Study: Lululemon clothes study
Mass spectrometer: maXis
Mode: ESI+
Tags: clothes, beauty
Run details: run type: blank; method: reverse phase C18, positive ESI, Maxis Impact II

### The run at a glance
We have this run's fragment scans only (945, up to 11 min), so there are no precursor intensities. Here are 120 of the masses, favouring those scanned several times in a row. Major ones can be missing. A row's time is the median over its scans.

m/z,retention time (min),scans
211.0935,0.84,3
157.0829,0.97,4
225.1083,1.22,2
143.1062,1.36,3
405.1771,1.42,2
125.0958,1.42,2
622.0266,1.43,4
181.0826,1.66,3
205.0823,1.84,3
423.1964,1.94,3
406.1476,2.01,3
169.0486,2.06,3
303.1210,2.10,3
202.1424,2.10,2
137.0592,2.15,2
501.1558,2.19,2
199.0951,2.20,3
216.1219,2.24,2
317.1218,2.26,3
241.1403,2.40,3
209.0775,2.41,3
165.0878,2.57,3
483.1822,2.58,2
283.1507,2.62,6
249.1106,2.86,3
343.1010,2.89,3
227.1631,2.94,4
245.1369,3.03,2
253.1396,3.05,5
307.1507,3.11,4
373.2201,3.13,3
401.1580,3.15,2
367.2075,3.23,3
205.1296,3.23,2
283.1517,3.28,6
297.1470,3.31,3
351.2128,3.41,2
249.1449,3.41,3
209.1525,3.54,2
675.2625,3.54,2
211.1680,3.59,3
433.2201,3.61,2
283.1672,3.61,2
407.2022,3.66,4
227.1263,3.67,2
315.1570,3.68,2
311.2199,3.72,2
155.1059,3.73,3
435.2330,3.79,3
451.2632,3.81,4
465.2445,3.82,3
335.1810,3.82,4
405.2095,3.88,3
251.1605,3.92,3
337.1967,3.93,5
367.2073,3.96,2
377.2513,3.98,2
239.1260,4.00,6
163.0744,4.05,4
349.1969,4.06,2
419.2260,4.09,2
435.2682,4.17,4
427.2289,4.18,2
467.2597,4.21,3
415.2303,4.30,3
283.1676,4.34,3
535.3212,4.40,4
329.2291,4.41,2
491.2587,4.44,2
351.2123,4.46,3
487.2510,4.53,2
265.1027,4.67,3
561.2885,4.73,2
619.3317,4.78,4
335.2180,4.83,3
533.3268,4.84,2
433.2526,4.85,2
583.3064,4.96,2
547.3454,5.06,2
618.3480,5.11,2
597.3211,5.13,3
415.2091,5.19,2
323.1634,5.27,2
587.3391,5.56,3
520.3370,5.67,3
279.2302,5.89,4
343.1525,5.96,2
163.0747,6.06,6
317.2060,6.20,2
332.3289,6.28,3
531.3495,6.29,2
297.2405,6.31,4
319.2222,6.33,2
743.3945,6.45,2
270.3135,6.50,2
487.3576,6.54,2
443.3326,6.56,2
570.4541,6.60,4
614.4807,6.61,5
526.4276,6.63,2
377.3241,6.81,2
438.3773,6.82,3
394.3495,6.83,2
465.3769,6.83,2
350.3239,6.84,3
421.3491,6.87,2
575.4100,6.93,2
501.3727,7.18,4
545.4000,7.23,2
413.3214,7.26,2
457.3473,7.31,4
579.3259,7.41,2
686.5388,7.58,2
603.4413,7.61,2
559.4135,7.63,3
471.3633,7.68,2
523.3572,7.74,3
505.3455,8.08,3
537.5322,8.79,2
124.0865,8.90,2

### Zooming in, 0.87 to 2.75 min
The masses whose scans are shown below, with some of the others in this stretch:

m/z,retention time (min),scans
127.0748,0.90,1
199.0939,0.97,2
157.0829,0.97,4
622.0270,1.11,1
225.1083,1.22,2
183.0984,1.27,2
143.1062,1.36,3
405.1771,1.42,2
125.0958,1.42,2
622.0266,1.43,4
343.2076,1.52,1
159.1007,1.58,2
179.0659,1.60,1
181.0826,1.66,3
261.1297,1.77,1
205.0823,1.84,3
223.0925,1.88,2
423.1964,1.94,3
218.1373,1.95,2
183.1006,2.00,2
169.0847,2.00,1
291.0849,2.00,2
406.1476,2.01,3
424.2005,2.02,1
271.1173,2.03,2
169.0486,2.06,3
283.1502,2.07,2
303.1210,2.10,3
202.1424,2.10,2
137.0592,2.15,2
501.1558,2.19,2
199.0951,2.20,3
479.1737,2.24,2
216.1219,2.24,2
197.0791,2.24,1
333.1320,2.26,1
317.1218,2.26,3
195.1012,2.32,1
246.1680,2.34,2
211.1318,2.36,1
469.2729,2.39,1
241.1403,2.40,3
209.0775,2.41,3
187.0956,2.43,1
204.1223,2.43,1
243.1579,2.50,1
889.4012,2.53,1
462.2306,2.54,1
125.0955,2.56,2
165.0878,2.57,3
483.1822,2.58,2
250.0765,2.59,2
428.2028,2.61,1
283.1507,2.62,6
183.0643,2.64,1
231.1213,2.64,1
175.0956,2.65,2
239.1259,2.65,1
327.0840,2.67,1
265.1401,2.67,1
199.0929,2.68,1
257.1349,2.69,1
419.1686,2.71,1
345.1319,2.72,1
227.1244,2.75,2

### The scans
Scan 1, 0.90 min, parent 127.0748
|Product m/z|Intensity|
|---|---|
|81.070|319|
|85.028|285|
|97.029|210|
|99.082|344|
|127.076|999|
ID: C7H11O2+; most likely C7H10O2 as [M+H]+. No structure assigned. (p = 0.91).
Candidates for C7H10O2 [M+H]+, with the chance of each:
- 3-propan-2-yl-3H-furan-2-one, CC(C)C1C=COC1=O 0.28
- 2-ethylidene-5-methyloxolan-3-one, CC=C1OC(C)CC1=O 0.13
- 6-oxohept-3-enal, CC(=O)CC=CCC=O 0.12
- other 0.47
Peaks:
- m/z 81.070 C6H9+ (loss of CH2O2)
- m/z 85.028 C4H5O2+ (loss of C3H6)
- m/z 97.029 C5H5O2+ (loss of C2H6)
- m/z 99.082 C6H11O+ (loss of CO)
- m/z 127.076 C7H11O2+ precursor

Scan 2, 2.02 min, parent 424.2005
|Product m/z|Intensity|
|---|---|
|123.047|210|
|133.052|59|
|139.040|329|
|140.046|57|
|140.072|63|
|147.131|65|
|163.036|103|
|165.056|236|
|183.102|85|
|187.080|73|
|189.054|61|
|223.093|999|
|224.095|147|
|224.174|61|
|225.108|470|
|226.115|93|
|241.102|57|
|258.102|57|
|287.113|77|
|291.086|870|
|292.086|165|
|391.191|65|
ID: Best ion formula, uncertain: C20H32NaO8+. The selected precursor is its M+1 isotope peak. (p = 0.69)

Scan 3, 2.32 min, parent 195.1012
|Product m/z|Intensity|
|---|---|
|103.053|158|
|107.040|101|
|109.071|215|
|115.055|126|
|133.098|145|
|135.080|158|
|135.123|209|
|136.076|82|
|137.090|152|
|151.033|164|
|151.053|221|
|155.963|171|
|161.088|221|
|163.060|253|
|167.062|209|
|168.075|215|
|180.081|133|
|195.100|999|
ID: Best ion formula, uncertain: C11H15O3+. This ion alone may not settle the call. Much of the strong signal is not assigned to this ion.

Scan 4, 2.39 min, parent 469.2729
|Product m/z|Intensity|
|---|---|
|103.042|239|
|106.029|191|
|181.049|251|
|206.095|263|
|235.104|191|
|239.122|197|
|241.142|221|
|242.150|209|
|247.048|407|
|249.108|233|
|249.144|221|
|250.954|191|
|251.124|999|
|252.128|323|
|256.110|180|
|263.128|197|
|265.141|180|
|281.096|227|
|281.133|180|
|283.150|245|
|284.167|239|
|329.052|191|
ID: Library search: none. Formula candidates: C24H41N2O5S+ 0.09.

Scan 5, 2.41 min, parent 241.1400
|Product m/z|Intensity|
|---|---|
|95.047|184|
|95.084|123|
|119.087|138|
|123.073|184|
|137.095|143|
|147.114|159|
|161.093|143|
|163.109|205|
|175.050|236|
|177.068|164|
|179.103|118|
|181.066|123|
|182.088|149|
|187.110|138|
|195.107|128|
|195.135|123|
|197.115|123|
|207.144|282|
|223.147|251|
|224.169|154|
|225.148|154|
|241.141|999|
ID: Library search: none. Formula: undetermined. Neutral losses: CH2O2 to 195.135, 3 H2O to 187.110, C6H10O4 to 95.084.

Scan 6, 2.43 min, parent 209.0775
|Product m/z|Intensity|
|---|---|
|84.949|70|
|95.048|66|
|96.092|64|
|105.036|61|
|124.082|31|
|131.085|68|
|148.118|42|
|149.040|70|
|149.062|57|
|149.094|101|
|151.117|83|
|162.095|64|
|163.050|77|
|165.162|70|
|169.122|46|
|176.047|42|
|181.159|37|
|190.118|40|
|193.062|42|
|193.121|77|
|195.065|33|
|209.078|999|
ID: Best ion formula, uncertain: C9H14NaO4+. This scan alone may not settle the call.

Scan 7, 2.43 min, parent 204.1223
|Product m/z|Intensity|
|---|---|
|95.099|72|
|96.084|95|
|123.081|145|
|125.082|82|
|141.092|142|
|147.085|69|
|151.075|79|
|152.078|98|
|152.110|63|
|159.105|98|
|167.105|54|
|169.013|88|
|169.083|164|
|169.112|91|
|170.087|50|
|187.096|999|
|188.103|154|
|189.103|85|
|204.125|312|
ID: C9H18NO4+; most likely C9H14O4 as [M+NH4]+. No structure assigned. This scan alone may not settle the call. (p = 0.86).
Peaks:
- m/z 123.081 C8H11O+
- m/z 141.092 C8H13O2+ (loss of CH5NO2)
- m/z 151.075 C9H11O2+ (loss of 2 H2O + NH3)
- m/z 187.096 C9H15O4+ (loss of NH3)
- m/z 204.125 C9H18NO4+ precursor

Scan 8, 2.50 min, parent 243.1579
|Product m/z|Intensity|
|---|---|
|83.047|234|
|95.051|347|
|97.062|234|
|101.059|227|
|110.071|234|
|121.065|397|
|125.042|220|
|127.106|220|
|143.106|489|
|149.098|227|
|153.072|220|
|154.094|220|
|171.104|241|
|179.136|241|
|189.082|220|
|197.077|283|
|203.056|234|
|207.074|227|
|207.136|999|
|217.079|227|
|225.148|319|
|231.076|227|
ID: Best ion formula, uncertain: C13H23O4+. This scan alone may not settle the call. Much of the strong signal is not assigned to this ion.

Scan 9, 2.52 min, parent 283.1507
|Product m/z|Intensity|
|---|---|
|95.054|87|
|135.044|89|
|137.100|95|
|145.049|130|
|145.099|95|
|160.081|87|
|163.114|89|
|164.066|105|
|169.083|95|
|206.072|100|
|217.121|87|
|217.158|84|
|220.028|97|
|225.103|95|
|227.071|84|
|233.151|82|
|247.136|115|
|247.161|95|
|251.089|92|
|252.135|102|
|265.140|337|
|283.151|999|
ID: Best ion formula, uncertain: C15H23O5+. This scan alone may not settle the call.

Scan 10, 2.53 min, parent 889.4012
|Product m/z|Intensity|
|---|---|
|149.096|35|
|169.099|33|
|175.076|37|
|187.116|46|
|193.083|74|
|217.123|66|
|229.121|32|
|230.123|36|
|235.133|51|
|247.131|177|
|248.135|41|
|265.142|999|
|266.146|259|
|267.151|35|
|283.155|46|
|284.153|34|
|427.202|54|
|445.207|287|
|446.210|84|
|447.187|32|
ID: Best ion formula, uncertain: C42H65O20+. (p = 0.68).
Peaks:
- m/z 217.123 C14H17O2+
- m/z 235.133 C14H19O3+
- m/z 247.131 C15H19O3+
- m/z 265.142 C15H21O4+
- m/z 283.155 C15H23O5+
- m/z 427.202 C32H27O+
- m/z 445.207 C21H33O10+

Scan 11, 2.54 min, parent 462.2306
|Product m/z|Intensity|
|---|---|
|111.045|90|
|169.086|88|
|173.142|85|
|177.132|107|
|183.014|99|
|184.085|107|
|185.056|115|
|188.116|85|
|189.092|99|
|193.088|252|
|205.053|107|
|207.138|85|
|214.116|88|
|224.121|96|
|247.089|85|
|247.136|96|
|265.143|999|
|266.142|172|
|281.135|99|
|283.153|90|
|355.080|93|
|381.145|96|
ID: Best ion formula, uncertain: C21H36NO10+. This scan alone may not settle the call. (p = 0.79).
Peaks:
- m/z 111.045 C6H7O2+
- m/z 169.086 C9H13O3+
- m/z 183.014 C4H7O8+
- m/z 189.092 C12H13O2+
- m/z 207.138 C13H19O2+
- m/z 265.143 C15H21O4+ (loss of C6H15NO6)
- m/z 266.142 C14H20NO4+ (loss of C7H16O6)
- m/z 281.135 C15H21O5+ (loss of C6H15NO5)
- m/z 283.153 C15H23O5+ (loss of C6H13NO5)

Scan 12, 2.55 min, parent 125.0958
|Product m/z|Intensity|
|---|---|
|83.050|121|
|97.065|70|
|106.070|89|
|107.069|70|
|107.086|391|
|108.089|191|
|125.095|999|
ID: C8H13O+; most likely C8H12O as [M+H]+. No structure assigned. This scan alone may not settle the call. (p = 0.82).
Candidates for C8H12O [M+H]+, with the chance of each:
- 3,6-dimethylcyclohex-3-en-1-one, CC1=CCC(C)C(=O)C1 0.17
- 6-Methyl-3,5-heptadien-2-one, CC(=O)C=CC=C(C)C 0.16
- 4,6-dimethylcyclohex-3-en-1-one, CC1=CCC(=O)C(C)C1 0.05
- 3,5,5-trimethyl-2-cyclopenten-1-one, CC1=CC(=O)C(C)(C)C1 0.03
- other 0.59
Peaks:
- m/z 83.050 C5H7O+ (loss of C3H6)
- m/z 97.065 C6H9O+ (loss of C2H4)
- m/z 107.086 C8H11+ (loss of H2O)
- m/z 125.095 C8H13O+ precursor

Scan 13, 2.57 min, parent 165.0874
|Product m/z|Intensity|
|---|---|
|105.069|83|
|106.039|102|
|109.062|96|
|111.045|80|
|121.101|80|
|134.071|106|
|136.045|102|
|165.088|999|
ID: Best ion formula, uncertain: C8H14NaO2+. (p = 0.69).
Candidates for C8H14O2 [M+Na]+, with the chance of each:
- 2-Methylallyl butyrate, C=C(C)COC(=O)CCC 0.49
- other 0.51
Peaks:
- m/z 109.062 C5H10NaO+ (loss of C3H4O)
- m/z 165.088 C8H14NaO2+ precursor

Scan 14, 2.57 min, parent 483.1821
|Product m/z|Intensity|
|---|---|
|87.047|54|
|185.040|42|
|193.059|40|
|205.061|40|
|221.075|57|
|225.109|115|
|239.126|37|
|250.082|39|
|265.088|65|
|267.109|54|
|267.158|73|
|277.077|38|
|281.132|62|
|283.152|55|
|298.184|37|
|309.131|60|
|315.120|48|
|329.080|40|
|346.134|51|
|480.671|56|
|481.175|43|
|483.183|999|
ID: [M+Na]+ of C21H32O11; a weak lead is CC(CCc1ccc(O)cc1)OC1OC(COC2OCC(O)(CO)C2O)C(O)C(O)C1O or something close to it. This ion alone may not settle the call. (p = 0.51).
Peaks:
- m/z 225.109 C10H18NaO4+
- m/z 267.109 C10H19O8+
- m/z 277.077 C7H17O11+

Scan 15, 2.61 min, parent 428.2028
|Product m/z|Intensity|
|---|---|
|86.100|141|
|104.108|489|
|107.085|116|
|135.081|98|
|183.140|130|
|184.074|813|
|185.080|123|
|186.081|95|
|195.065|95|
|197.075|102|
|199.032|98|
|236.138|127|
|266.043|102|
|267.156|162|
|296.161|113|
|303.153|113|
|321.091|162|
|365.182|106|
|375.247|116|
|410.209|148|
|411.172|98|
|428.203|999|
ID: A weak lead: LPC 9:1;O2, C17H34NO9P, [M+H]+. This scan alone may not settle the call. (p = 0.68).
Peaks:
- m/z 104.108 C5H14NO+
- m/z 107.085 C8H11+
- m/z 135.081 C9H11O+
- m/z 183.140 C11H19O2+
- m/z 195.065 C10H11O4+
- m/z 296.161 C12H27NO5P+ (loss of C5H8O4)
- m/z 428.203 C17H35NO9P+ precursor

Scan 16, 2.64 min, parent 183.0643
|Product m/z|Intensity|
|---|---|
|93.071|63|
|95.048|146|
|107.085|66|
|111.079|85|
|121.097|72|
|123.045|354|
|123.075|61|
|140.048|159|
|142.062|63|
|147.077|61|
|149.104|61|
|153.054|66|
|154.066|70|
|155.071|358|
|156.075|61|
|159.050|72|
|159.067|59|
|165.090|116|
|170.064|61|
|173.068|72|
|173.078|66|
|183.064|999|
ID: C9H11O4+; most likely C9H10O4 as [M+H]+. No structure assigned. (p = 0.71).
Candidates for C9H10O4 [M+H]+, with the chance of each:
- Syringaldehyde, COc1cc(C=O)cc(OC)c1O 0.25
- 2-hydroxy-4,6-dimethoxybenzaldehyde, COc1cc(O)c(C=O)c(OC)c1 0.06
- 4,5-dihydroxy-2-methoxy-3-methylbenzaldehyde, COc1c(C=O)cc(O)c(O)c1C 0.03
- other 0.66
Peaks:
- m/z 93.071 C7H9+ (loss of C2H2O4)
- m/z 95.048 C6H7O+ (loss of C3H4O3)
- m/z 111.079 C7H11O+ (loss of C2O3)
- m/z 123.045 C7H7O2+ (loss of C2H4O2)
- m/z 153.054 C8H9O3+ (loss of CH2O)
- m/z 155.071 C8H11O3+ (loss of CO)
- m/z 183.064 C9H11O4+ precursor

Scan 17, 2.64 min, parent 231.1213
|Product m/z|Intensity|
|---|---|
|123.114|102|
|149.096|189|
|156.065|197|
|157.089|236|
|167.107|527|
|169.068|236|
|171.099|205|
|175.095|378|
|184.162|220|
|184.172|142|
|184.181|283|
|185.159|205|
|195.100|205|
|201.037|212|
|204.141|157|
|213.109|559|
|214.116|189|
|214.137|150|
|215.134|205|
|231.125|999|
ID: Best ion formula, uncertain: C11H19O5+. This scan alone may not settle the call.

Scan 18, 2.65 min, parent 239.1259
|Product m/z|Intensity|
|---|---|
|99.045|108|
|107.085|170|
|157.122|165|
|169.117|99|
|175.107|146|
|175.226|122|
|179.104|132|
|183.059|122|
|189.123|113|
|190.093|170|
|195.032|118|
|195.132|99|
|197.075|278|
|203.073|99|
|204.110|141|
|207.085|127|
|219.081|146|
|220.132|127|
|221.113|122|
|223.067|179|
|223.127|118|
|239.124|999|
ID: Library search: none. Formula: undetermined. Neutral losses: C2H4O2 to 179.104, C5H8O4 to 107.085.

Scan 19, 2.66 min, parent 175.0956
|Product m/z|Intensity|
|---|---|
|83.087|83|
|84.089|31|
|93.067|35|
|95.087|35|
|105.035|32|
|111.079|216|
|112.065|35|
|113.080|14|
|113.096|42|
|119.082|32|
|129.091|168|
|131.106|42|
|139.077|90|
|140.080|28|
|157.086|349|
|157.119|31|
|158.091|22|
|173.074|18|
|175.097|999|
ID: [M+H]+ of C8H14O4. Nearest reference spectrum Suberic acid, O=C(O)CCCCCCC(=O)O; the fit is partial, so an isomer is as likely. Belongs to Fatty Acyls.
Peaks:
- m/z 83.087 C6H11+ (loss of C2H4O4)
- m/z 111.079 C7H11O+ (loss of CH2O2 + H2O)
- m/z 129.091 C7H13O2+ (loss of CH2O2)
- m/z 139.077 C8H11O2+ (loss of 2 H2O)
- m/z 157.086 C8H13O3+ (loss of H2O)
- m/z 175.097 C8H15O4+ precursor

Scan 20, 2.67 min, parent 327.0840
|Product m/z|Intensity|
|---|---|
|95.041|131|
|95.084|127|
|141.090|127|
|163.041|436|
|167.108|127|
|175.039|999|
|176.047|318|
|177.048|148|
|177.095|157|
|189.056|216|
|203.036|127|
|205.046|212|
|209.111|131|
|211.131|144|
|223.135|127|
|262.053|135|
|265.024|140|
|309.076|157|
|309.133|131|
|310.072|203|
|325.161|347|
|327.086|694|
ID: Best ion formula, uncertain: C18H15O6+. This scan alone may not settle the call. Much of the strong signal is not assigned to this ion.

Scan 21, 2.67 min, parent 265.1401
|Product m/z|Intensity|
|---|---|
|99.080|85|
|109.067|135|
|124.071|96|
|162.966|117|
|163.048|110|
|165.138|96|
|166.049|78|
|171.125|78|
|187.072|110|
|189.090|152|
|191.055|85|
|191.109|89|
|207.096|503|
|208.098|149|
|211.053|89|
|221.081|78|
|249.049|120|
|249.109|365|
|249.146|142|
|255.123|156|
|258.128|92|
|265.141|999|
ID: Best ion formula, uncertain: C15H21O4+. This scan alone may not settle the call. Much of the strong signal is not assigned to this ion.

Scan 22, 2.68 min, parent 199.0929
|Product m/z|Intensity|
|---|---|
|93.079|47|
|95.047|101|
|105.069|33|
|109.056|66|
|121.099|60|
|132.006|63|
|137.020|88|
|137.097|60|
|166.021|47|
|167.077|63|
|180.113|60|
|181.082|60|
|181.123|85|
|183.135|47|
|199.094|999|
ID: Ion formula C8H16NaO4+; adduct and structure open. This ion alone may not settle the call.

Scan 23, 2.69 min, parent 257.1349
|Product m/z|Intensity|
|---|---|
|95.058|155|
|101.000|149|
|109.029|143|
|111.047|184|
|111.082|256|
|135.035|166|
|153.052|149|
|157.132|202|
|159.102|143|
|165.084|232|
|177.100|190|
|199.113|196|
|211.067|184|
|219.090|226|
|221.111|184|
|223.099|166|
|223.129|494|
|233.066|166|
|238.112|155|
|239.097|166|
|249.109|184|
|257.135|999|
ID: Best ion formula, uncertain: C11H22NaO5+. This ion alone may not settle the call. Much of the strong signal is not assigned to this ion.

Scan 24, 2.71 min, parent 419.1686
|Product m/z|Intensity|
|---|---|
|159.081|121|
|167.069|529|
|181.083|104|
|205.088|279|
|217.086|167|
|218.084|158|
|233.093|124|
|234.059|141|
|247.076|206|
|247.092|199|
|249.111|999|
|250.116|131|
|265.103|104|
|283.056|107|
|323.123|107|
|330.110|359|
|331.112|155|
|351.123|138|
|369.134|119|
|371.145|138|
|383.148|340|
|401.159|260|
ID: [M+H]+ of C22H26O8; a weak lead is syringaresinol, COc1cc(C2OCC3C(c4cc(OC)c(O)c(OC)c4)OCC23)cc(OC)c1O or something close to it. (p = 0.69).
Candidates for C22H26O8 [M+H]+, with the chance of each:
- syringaresinol, COc1cc(C2OCC3C(c4cc(OC)c(O)c(OC)c4)OCC23)cc(OC)c1O 0.34
- other 0.66
Peaks:
- m/z 159.081 C11H11O+
- m/z 167.069 C9H11O3+
- m/z 205.088 C12H13O3+
- m/z 217.086 C13H13O3+
- m/z 249.111 C14H17O4+ (loss of C8H10O4)
- m/z 351.123 C21H19O5+
- m/z 369.134 C21H21O6+
- m/z 371.145 C21H23O6+ (loss of CH4O2)
- m/z 383.148 C22H23O6+ (loss of 2 H2O)
- m/z 401.159 C22H25O7+ (loss of H2O)

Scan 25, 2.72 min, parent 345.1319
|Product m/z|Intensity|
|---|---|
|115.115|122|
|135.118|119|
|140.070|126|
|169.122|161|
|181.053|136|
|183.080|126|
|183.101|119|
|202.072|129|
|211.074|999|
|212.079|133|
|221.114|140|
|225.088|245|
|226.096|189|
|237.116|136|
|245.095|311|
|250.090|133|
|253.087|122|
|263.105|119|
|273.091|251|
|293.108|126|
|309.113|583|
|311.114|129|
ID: Best ion formula, uncertain: C19H21O6+. (p = 0.81).
Candidates for C19H20O6 [M+H]+, with the chance of each:
- Carpinontriol A, O=C1CC(O)C(O)Cc2ccc(O)c(c2)-c2cc(ccc2O)CC1O 0.09
- O=C1CC(O)Cc2ccc(O)c(c2)-c2cc(ccc2O)CC(O)C1O 0.07
- other 0.84
Peaks:
- m/z 135.118 C10H15+
- m/z 183.080 C13H11O+ (loss of C6H10O5)
- m/z 183.101 C10H15O3+ (loss of C9H6O3)
- m/z 211.074 C14H11O2+ (loss of C5H10O4)
- m/z 245.095 C18H13O+
- m/z 253.087 C16H13O3+ (loss of C3H8O3)
- m/z 263.105 C18H15O2+
- m/z 273.091 C19H13O2+
- m/z 309.113 C19H17O4+ (loss of 2 H2O)

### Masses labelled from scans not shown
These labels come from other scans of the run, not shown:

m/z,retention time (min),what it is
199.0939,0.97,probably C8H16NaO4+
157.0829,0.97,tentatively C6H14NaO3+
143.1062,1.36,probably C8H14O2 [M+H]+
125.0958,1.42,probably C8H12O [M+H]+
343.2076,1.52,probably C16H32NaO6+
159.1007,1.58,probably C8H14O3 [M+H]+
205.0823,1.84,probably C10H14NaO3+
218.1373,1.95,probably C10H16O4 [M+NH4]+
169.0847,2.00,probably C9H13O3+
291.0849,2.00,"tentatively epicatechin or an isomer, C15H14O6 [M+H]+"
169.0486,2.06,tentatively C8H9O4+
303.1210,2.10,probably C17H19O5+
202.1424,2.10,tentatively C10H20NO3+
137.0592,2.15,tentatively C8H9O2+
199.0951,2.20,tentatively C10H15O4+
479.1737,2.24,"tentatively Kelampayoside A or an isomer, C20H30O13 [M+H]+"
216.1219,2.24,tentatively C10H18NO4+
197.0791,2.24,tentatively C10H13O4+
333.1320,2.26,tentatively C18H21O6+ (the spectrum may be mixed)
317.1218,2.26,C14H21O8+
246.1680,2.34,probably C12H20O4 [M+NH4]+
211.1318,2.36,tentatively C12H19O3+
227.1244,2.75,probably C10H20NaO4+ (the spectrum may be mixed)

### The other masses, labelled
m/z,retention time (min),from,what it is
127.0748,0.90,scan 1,probably C7H10O2 [M+H]+
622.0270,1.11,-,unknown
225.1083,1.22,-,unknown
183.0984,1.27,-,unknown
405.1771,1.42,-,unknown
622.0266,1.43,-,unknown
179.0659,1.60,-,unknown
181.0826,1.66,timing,probably [M+Na]+ of the molecule that gives 159.1007 (C8H14O3)
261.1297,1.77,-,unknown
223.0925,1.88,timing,probably [M+Na]+ of the molecule that gives 218.1373 (C10H16O4)
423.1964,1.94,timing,probably [2M+Na]+ of the molecule that gives 218.1373 (C10H16O4)
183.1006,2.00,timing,probably [M+H-H2O]+ of the molecule that gives 218.1373 (C10H16O4)
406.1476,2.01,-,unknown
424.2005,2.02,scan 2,perhaps an isotope peak of C20H32NaO8+
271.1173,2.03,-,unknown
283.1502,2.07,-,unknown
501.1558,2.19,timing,probably [M+Na]+ of the molecule that gives 479.1737 (tentatively Kelampayoside A or an isomer)
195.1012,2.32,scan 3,tentatively C11H15O3+ (the spectrum may be mixed)
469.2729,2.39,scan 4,unknown
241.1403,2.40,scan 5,unknown
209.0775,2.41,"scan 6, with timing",probably [M+Na]+ of the molecule that gives 204.1223 (C9H14O4)
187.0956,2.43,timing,probably [M+H]+ of the molecule that gives 204.1223 (C9H14O4)
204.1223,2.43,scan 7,probably C9H14O4 [M+NH4]+
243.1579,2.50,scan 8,tentatively C13H23O4+ (the spectrum may be mixed)
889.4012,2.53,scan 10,tentatively C42H65O20+
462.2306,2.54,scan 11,tentatively C21H36NO10+
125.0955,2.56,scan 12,probably C8H12O [M+H]+
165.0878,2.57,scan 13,tentatively C8H14NaO2+
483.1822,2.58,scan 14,"tentatively CC(CCc1ccc(O)cc1)OC1OC(COC2OCC(O)(CO)C2O)C(O)C(O)C1O or an isomer, C21H32O11 [M+Na]+"
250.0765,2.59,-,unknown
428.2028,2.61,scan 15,"tentatively LPC 9:1;O2, C17H34NO9P [M+H]+"
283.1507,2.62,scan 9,tentatively C15H23O5+
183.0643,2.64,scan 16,probably C9H10O4 [M+H]+
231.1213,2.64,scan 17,tentatively C11H19O5+
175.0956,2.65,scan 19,"tentatively Suberic acid or an isomer, C8H14O4 [M+H]+"
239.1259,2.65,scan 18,unknown
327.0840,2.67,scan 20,tentatively C18H15O6+ (the spectrum may be mixed)
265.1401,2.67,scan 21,tentatively C15H21O4+ (the spectrum may be mixed)
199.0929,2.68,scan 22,probably C8H16NaO4+
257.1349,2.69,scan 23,tentatively C11H22NaO5+ (the spectrum may be mixed)
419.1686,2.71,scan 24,"tentatively syringaresinol or an isomer, C22H26O8 [M+H]+"
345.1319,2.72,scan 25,tentatively C19H21O6+

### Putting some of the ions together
- At 1.58 min, 2 masses probably come from one molecule, C8H14O3: 159.1007 [M+H]+ and 181.0826 [M+Na]+.
- At 1.95 min, 4 masses probably come from one molecule, C10H16O4: 218.1373 [M+NH4]+, 223.0925 [M+Na]+, 183.1006 [M+H-H2O]+ and 423.1964 [2M+Na]+.
- At 2.24 min, 2 masses probably come from one molecule, tentatively Kelampayoside A or an isomer (C20H30O13): 479.1737 [M+H]+ and 501.1558 [M+Na]+.
- At 2.43 min, 3 masses probably come from one molecule, C9H14O4: 204.1223 [M+NH4]+, 187.0956 [M+H]+ and 209.0775 [M+Na]+.